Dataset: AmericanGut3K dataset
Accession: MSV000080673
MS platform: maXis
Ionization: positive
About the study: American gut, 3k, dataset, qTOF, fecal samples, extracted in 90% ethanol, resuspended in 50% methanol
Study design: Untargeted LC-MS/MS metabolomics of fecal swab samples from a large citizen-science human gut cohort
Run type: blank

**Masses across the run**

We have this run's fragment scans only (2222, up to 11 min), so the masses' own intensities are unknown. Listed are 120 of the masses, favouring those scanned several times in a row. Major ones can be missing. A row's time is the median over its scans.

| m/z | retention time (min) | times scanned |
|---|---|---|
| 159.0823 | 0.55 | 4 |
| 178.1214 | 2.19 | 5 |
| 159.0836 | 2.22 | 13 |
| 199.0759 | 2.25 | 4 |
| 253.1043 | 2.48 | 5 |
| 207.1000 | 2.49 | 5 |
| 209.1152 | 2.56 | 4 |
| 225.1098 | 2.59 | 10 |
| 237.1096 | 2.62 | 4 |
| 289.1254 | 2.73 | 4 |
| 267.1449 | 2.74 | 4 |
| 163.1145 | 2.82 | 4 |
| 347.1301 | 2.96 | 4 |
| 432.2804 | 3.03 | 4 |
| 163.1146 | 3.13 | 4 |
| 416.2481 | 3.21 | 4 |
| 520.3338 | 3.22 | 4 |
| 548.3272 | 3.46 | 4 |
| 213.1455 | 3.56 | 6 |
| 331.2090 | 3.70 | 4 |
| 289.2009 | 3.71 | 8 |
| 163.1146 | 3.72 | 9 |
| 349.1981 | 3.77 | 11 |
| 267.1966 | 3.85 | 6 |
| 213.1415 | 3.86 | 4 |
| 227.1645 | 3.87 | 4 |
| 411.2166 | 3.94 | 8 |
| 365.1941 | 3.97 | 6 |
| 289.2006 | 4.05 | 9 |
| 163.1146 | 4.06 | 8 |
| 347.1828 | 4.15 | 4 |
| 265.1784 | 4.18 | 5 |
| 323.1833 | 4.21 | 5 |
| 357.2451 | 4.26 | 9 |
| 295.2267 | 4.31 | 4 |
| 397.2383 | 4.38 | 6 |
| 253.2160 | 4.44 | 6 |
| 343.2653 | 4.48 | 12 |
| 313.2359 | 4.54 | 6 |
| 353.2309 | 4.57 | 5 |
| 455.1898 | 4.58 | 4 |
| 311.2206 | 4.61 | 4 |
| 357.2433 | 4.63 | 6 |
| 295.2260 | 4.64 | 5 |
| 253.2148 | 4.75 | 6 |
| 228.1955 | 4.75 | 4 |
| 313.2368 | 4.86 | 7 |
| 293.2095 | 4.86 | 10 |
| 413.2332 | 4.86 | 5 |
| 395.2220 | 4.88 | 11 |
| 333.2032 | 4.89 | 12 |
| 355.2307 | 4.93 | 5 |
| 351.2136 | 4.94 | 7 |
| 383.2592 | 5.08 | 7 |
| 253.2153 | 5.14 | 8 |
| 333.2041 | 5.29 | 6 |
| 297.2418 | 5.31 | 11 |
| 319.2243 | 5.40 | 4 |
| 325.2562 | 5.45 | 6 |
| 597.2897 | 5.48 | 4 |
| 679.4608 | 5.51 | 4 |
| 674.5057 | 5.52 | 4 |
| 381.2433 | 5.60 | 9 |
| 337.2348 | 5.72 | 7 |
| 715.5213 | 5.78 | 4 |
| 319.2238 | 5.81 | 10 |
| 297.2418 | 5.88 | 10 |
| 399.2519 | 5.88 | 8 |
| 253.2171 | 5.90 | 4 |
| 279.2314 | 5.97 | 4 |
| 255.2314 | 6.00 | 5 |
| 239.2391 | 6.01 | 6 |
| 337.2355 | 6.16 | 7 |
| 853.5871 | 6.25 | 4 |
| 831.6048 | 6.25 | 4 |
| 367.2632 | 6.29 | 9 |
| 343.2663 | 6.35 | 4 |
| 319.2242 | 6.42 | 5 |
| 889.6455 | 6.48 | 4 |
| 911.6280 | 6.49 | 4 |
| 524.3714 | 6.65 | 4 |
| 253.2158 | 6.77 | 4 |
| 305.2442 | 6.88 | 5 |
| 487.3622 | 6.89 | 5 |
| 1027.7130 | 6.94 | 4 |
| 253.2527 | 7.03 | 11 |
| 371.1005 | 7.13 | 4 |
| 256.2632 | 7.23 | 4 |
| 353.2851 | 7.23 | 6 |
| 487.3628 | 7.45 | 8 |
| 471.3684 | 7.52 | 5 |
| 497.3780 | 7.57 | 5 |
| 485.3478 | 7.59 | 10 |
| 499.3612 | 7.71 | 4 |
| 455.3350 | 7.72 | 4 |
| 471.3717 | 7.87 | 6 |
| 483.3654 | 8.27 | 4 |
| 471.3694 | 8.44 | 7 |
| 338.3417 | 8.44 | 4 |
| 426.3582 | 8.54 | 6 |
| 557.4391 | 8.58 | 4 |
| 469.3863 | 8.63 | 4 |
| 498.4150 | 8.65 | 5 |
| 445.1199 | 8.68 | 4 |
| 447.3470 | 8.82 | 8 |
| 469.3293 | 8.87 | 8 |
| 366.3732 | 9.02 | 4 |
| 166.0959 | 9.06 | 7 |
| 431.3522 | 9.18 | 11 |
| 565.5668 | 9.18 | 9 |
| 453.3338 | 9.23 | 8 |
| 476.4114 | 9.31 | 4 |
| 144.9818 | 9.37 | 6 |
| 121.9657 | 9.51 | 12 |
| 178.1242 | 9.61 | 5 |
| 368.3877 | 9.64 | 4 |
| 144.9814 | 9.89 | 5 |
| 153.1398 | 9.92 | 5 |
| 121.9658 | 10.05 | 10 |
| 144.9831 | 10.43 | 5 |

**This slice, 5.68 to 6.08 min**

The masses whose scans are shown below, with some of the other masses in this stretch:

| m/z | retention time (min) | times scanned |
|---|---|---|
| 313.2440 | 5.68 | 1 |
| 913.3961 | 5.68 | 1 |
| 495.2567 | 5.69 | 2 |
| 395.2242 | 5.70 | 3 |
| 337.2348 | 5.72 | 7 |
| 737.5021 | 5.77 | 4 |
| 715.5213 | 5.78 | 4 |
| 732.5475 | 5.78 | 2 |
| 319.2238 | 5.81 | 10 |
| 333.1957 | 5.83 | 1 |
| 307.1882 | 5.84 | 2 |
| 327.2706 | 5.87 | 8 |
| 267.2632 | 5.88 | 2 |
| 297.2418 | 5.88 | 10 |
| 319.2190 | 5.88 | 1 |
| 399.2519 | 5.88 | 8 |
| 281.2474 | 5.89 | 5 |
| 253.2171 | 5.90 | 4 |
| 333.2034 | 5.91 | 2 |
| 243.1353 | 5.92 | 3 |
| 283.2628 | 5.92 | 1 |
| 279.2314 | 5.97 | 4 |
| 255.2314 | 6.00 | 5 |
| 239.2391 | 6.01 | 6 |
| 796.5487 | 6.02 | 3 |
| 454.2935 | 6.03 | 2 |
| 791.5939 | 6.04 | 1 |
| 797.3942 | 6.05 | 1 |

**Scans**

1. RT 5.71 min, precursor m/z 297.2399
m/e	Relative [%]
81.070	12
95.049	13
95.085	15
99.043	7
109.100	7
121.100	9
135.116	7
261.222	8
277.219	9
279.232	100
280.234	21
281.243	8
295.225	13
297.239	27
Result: Assigned ions: 279.232 C18H31O2+, 261.222 C18H29O+, 121.100 C9H13+, 95.085 C7H11+, 95.049 C6H7O+, 81.070 C6H9+. Likely formula C18H32O3 ([M+H]+, ion C18H33O3+). Estimated probability 0.85.

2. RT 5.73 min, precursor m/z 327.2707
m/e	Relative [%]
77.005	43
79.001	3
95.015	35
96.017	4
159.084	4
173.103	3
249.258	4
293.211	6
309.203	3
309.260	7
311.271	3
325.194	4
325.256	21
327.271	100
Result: Precursor loses H2O to 309.260.

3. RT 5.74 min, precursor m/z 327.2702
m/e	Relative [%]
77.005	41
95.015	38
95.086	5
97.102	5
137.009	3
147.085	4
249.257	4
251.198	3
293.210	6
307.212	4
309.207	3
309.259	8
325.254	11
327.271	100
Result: Precursor loses H2O to 309.259. Fragments with one fitting formula: 97.102 C7H13+, 95.086 C7H11+.

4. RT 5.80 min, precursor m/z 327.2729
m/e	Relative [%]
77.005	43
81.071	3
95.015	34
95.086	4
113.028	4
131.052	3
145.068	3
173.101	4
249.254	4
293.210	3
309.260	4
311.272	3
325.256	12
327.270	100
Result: Fragments with one fitting formula: 95.086 C7H11+.

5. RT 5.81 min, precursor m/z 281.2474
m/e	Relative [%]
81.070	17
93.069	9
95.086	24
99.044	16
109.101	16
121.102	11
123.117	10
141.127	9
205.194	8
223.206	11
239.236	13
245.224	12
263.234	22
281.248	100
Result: Assigned product ions: 239.236 C16H31O+, 109.101 C8H13+, 99.044 C5H7O2+, 81.070 C6H9+. Best ion formula, uncertain: C18H33O2+. Estimated probability 0.80.

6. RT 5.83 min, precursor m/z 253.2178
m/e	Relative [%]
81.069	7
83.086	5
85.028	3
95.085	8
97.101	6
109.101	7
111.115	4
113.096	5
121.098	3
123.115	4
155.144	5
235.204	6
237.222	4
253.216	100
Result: Best ion formula, uncertain: C16H29O2+. A better scan would help confirm this. Estimated probability 0.89.

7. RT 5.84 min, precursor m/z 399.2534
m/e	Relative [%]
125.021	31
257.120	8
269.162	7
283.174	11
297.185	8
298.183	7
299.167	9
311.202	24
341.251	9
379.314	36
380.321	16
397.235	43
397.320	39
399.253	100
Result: Best ion formula, uncertain: C18H40O7P+. A better scan would help confirm this.

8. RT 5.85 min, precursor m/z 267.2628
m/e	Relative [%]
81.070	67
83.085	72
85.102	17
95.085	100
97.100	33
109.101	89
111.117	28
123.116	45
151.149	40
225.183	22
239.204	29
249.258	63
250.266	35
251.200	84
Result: Unassigned.

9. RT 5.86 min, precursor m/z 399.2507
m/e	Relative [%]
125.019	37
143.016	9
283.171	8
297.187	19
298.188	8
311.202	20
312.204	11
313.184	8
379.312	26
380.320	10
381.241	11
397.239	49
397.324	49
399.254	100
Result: Not annotated.

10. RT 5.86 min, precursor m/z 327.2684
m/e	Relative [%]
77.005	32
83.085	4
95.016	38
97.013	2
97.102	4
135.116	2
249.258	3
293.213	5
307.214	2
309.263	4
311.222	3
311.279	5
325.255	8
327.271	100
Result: Fragments with one fitting formula: 135.116 C10H15+, 83.085 C6H11+.

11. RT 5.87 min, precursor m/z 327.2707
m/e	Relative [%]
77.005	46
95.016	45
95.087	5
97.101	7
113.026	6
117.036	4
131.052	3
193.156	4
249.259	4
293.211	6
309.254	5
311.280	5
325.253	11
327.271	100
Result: Fragments with one fitting formula: 97.101 C7H13+.

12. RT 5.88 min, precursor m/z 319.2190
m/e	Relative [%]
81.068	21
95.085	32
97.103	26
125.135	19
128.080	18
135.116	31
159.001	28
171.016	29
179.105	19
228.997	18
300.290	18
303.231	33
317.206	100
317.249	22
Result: Fragments with one fitting formula: 135.116 C10H15+, 95.085 C7H11+.

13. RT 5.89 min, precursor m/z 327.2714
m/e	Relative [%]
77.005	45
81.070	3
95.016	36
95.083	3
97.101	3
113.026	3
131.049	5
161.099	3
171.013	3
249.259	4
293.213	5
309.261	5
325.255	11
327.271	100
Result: Fragments with one fitting formula: 97.101 C7H13+, 81.070 C6H9+.

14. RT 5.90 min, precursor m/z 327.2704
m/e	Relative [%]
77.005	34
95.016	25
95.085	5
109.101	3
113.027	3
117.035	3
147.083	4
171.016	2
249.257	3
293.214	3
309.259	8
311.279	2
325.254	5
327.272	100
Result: Precursor loses H2O to 309.259. Fragments with one fitting formula: 109.101 C8H13+, 95.085 C7H11+.

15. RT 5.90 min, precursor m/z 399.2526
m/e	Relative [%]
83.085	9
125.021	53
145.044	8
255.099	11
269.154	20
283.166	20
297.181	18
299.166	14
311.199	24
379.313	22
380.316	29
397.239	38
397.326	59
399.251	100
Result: Best ion formula, uncertain: C18H40O7P+. A better scan would help confirm this. Much of the strong signal is not assigned to this ion.

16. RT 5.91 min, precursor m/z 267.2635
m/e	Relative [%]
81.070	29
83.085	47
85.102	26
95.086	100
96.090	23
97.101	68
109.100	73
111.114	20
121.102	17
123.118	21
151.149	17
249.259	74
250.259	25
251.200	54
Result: No confident match or formula.

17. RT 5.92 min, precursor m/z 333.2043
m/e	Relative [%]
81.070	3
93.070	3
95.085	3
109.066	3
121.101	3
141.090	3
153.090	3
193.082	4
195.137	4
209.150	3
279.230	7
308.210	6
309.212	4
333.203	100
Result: Fragments with one fitting formula: 121.101 C9H13+, 95.085 C7H11+, 93.070 C7H9+, 81.070 C6H9+.

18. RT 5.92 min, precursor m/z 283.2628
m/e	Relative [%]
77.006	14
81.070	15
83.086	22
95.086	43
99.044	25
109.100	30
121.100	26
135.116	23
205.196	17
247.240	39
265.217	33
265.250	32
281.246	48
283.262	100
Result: Fragment formulas: 247.240 C18H31+, 121.100 C9H13+, 99.044 C5H7O2+, 95.086 C7H11+. Likely formula C18H34O2 ([M+H]+, ion C18H35O2+).

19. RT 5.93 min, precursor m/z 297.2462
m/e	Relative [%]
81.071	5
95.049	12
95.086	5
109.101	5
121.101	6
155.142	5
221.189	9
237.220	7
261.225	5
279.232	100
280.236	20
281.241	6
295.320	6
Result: Fragments with one fitting formula: 95.086 C7H11+, 81.071 C6H9+.

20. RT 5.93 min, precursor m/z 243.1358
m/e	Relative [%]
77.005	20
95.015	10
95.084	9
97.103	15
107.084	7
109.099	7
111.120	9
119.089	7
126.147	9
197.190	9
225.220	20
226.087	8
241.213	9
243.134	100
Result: Best ion formula, uncertain: C14H20NaO2+.

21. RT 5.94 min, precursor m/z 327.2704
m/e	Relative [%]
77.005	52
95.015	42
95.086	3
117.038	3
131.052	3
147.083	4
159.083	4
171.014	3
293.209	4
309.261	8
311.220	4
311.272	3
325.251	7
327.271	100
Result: Precursor loses H2O to 309.261. Fragments with one fitting formula: 95.086 C7H11+.

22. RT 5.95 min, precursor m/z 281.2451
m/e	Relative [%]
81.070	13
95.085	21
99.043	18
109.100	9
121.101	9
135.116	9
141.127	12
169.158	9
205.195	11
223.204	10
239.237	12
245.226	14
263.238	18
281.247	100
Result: Best ion formula, uncertain: C18H33O2+. Estimated probability 0.80.

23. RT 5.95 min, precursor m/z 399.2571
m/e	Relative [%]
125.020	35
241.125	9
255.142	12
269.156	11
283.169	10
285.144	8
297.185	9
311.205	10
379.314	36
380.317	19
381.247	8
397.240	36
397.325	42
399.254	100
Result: Precursor loses H2O to 381.247.

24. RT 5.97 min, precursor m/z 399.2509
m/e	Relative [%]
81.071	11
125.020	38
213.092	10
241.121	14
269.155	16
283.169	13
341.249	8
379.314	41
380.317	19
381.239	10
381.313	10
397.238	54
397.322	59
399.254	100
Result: Precursor loses H2O to 381.239.

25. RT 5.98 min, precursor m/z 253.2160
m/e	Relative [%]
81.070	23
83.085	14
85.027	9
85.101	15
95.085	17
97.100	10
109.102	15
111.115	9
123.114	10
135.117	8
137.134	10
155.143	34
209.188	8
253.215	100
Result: Peaks explained: 155.143 C10H19O+, 97.100 C7H13+, 95.085 C7H11+, 85.101 C6H13+, 83.085 C6H11+, 81.070 C6H9+. Ion formula C16H29O2+; adduct and structure open. Estimated probability 0.97.

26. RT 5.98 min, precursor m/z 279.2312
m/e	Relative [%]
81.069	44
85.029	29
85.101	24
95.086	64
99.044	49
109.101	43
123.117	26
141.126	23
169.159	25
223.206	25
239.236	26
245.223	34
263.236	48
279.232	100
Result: Ion formula C18H31O2+; adduct and structure open. A better scan would help confirm this. Estimated probability 0.98.

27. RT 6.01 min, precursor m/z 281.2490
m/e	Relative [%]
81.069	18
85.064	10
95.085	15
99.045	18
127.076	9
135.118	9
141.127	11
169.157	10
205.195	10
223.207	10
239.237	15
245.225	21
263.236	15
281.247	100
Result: Ion formula C18H33O2+; adduct and structure open. A better scan would help confirm this. Estimated probability 0.95.

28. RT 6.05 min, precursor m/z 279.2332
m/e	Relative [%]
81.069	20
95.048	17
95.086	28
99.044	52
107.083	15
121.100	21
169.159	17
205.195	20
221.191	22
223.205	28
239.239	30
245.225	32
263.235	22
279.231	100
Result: Best ion formula, uncertain: C18H31O2+. A better scan would help confirm this. Estimated probability 0.81.

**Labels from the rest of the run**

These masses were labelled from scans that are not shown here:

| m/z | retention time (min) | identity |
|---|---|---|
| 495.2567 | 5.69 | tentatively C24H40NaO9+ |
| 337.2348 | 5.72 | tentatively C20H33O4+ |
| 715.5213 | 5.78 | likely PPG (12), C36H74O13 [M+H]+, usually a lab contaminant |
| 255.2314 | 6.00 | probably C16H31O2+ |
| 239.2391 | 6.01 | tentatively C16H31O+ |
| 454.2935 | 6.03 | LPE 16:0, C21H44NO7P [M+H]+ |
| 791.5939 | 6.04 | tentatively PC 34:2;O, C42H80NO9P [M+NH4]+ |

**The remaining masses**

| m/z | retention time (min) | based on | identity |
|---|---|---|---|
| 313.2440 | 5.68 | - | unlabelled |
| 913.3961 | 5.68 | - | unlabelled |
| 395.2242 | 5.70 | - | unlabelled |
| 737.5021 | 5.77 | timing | probably [M+Na]+ of the molecule that gives 715.5213 (likely PPG (12)), usually a lab contaminant |
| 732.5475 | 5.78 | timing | probably [M+NH4]+ of the molecule that gives 715.5213 (likely PPG (12)), usually a lab contaminant |
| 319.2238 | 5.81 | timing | probably [M+Na]+ of the molecule that gives 297.2418 (C18H32O3) |
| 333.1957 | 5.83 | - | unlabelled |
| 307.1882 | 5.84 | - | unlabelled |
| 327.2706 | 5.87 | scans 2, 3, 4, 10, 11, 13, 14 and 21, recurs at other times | unlabelled (perhaps background, or a peak's tail) |
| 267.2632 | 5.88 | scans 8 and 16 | unlabelled |
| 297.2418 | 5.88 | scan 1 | probably C18H32O3 [M+H]+ |
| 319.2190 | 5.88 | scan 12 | unlabelled |
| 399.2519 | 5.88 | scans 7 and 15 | tentatively C18H40O7P+ |
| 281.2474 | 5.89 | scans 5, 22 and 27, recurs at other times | tentatively C18H33O2+ (perhaps background, or a peak's tail) |
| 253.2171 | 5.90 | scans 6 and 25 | tentatively C16H29O2+ |
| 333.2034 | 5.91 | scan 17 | unlabelled |
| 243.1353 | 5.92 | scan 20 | tentatively C14H20NaO2+ |
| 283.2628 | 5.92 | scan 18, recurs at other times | probably C18H34O2 [M+H]+ (perhaps background, or a peak's tail) |
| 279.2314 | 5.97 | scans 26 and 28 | probably C18H31O2+ |
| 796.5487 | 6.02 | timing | probably [M+Na]+ of the molecule that gives 791.5939 (tentatively PC 34:2;O) |
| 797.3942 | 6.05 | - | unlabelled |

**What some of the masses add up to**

- At 5.78 min, 3 masses probably come from one molecule, likely PPG (12) (C36H74O13), usually a lab contaminant: 715.5213 [M+H]+, 737.5021 [M+Na]+ and 732.5475 [M+NH4]+.
- At 5.88 min, 2 masses probably come from one molecule, C18H32O3: 297.2418 [M+H]+ and 319.2238 [M+Na]+.
- At 6.04 min, 2 masses probably come from one molecule, tentatively PC 34:2;O (C42H80NO9P): 791.5939 [M+NH4]+ and 796.5487 [M+Na]+.